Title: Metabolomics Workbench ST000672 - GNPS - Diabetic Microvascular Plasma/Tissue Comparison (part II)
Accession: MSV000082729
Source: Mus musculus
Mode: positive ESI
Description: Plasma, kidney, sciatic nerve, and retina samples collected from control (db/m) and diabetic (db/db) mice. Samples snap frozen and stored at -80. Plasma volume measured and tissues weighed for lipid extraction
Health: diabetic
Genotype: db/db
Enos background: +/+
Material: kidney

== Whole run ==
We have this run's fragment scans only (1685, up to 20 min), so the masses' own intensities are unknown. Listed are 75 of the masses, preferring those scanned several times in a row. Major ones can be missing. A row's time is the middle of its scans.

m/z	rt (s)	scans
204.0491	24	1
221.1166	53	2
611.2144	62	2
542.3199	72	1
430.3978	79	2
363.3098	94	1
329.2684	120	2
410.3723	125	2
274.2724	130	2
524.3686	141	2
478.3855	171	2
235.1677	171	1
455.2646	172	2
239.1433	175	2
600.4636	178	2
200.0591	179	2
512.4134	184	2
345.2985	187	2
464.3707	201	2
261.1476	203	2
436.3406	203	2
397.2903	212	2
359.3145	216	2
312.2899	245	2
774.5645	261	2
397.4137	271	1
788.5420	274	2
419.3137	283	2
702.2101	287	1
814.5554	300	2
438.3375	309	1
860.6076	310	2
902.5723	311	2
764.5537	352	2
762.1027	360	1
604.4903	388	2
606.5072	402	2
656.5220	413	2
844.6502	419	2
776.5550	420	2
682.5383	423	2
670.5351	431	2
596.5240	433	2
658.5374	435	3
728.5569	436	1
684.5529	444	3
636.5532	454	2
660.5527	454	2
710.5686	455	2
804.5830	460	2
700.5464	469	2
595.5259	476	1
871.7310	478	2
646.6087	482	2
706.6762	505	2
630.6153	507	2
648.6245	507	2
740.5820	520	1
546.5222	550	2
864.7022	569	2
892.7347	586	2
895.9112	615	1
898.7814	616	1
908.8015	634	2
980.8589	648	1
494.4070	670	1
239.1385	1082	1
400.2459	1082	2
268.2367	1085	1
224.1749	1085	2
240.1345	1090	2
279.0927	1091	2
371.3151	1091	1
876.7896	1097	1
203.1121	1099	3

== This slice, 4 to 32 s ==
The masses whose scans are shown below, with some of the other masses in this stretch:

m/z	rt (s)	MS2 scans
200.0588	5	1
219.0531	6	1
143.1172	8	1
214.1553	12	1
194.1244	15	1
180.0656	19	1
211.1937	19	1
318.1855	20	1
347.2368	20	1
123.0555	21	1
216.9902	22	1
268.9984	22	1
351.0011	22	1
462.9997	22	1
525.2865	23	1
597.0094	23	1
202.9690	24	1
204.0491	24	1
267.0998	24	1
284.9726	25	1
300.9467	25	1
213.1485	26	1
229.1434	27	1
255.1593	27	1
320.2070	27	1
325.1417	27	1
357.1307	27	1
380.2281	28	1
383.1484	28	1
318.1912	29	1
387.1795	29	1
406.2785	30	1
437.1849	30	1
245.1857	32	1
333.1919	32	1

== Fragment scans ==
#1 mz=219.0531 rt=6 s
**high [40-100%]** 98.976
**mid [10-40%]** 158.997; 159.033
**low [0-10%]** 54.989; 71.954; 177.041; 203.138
Likely metal adduct ion. Estimated probability 0.60.

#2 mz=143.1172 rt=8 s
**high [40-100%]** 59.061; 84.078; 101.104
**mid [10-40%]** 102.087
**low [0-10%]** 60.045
Likely formula C7H14N2O ([M+H]+, ion C7H15N2O+).

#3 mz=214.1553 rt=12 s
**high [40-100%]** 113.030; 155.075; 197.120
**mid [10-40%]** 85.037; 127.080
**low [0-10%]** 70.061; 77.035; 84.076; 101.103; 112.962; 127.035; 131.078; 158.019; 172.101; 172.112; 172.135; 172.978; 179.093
Best ion formula, uncertain: C10H20N3O2+. A better scan would help confirm this. Some main peaks are unassigned, so the spectrum may be mixed.

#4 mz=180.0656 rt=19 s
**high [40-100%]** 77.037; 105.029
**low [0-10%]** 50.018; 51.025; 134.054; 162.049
Best ion formula, uncertain: C9H10NO3+. A better scan would help confirm this. Some main peaks are unassigned, so the spectrum may be mixed.

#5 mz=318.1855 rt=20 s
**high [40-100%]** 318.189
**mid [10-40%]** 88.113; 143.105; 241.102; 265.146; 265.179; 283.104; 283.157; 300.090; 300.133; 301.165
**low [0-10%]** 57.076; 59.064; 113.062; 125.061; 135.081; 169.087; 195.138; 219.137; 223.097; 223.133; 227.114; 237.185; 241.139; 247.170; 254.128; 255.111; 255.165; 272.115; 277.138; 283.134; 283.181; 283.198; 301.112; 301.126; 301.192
By mass alone: 169.087 C9H13O3+, 135.081 C9H11O+.

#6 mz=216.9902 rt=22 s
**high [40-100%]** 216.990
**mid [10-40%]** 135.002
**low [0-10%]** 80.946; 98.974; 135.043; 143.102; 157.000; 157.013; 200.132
Ranked ion formulas (unconfirmed): C6H5N2O5S+, score 0.79. If right, neutral C6H4N2O5S, [M+H]+.

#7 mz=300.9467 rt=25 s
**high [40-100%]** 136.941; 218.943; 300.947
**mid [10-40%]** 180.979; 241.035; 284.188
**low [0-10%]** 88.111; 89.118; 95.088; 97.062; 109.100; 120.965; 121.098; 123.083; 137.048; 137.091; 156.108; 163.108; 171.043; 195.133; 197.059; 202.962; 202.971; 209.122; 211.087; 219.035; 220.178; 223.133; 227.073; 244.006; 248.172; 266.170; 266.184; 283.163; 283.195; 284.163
Likely inorganic or metal-containing ion. A better scan would help confirm this. Estimated probability 0.63.

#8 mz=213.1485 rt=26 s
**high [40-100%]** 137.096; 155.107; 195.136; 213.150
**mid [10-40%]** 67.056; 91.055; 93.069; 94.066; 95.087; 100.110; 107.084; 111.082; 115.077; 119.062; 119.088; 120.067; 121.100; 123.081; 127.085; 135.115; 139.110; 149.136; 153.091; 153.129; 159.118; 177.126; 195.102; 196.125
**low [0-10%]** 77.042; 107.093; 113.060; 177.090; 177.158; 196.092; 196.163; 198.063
Mass differences fit 3 H2O to 159.118, C2H4O2 to 153.129. By mass alone: 155.107 C9H15O2+, 137.096 C9H13O+, 121.100 C9H13+, 113.060 C6H9O2+, 93.069 C7H9+.

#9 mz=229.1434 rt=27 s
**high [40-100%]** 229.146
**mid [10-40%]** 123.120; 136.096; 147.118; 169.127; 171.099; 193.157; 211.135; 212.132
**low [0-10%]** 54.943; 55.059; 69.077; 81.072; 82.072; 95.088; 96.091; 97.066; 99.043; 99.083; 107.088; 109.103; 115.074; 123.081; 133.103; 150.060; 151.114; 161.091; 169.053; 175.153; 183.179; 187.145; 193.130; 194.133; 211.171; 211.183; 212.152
By mass alone: 161.091 C6H13N2O3+, 97.066 C6H9O+.

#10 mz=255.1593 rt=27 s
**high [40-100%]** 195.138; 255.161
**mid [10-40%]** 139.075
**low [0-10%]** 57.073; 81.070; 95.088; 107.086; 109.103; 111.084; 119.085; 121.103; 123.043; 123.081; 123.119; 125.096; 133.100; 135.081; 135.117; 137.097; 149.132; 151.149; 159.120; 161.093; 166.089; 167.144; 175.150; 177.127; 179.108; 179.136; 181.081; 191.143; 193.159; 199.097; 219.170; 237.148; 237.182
Ranked ion formulas (unconfirmed): C14H23O4+, score 0.68. If right, neutral C14H22O4, [M+H]+. If C14H23O4+: peaks explained: 237.148 C14H21O3+, 199.097 C10H15O4+, 195.138 C12H19O2+, 193.159 C13H21O+, 191.143 C13H19O+, 177.127 C12H17O+, 167.144 C11H19O+, 149.132 C11H17+, 139.075 C8H11O2+, 137.097 C9H13O+, 135.117 C10H15+, 135.081 C9H11O+, 133.100 C10H13+, 125.096 C8H13O+, 123.081 C8H11O+, 119.085 C9H11+, 107.086 C8H11+, 81.070 C6H9+. Mass differences fit C6H10O4 to 109.103.

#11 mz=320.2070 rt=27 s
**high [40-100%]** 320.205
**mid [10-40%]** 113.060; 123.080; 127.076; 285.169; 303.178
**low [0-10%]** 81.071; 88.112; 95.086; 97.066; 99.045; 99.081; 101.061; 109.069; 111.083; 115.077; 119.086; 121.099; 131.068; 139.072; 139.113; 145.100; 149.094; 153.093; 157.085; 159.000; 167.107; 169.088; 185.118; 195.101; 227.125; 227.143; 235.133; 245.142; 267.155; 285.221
By mass alone: 145.100 C11H13+, 127.076 C7H11O2+, 119.086 C9H11+, 113.060 C6H9O2+, 101.061 C5H9O2+, 99.081 C6H11O+, 99.045 C5H7O2+, 95.086 C7H11+, 88.112 C5H14N+.

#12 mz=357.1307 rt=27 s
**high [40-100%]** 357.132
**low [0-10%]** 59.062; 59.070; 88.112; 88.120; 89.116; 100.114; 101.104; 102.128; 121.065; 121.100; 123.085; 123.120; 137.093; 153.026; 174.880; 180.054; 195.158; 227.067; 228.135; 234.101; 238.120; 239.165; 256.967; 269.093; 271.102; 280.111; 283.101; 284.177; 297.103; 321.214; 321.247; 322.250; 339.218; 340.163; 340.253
By mass alone: 121.065 C8H9O+, 102.128 C6H16N+, 88.112 C5H14N+.

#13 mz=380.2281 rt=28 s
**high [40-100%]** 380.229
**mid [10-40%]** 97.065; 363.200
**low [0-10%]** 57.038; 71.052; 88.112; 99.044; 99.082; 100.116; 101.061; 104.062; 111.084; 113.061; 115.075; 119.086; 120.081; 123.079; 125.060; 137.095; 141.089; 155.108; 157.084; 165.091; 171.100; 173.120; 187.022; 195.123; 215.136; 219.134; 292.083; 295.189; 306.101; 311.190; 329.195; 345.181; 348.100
Ranked ion formulas (unconfirmed): C17H34NO8+, score 0.25. By mass alone: 125.060 C7H9O2+, 120.081 C8H10N+, 119.086 C9H11+, 101.061 C5H9O2+, 99.044 C5H7O2+, 97.065 C6H9O+, 88.112 C5H14N+.

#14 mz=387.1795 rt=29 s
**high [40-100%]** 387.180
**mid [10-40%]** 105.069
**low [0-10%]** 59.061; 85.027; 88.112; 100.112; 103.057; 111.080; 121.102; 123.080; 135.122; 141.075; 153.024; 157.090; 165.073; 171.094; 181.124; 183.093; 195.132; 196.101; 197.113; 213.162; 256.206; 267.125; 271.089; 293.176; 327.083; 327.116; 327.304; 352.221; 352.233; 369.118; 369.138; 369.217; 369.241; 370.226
Best ion formula, uncertain: C22H27O6+. A better scan would help confirm this.

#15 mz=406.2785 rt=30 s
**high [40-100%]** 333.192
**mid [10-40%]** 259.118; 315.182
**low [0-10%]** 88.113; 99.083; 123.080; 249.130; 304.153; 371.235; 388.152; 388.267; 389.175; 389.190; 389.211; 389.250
Ranked ion formulas (unconfirmed): C20H40NO7+, score 0.63.

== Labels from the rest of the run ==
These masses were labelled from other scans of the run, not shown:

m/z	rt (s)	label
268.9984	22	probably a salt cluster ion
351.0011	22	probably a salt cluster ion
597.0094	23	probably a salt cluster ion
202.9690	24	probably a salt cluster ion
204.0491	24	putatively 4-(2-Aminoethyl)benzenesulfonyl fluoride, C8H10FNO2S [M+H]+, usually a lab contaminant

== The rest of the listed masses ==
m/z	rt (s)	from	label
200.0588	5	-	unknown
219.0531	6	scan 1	probably a metal adduct ion
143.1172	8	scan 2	probably C7H14N2O [M+H]+
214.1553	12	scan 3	tentatively C10H20N3O2+ (the spectrum may be mixed)
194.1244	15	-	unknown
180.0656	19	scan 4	tentatively C9H10NO3+ (the spectrum may be mixed)
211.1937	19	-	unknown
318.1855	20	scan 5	unknown
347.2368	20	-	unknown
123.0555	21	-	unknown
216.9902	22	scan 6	unknown
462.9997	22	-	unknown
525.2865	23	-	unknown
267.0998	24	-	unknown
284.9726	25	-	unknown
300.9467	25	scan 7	probably an inorganic or metal-containing ion
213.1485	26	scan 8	unknown
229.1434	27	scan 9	unknown
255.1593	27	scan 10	unknown
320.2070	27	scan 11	unknown
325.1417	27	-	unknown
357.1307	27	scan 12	unknown
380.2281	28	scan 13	unknown
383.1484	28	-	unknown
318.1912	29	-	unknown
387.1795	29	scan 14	tentatively C22H27O6+
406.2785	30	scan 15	unknown
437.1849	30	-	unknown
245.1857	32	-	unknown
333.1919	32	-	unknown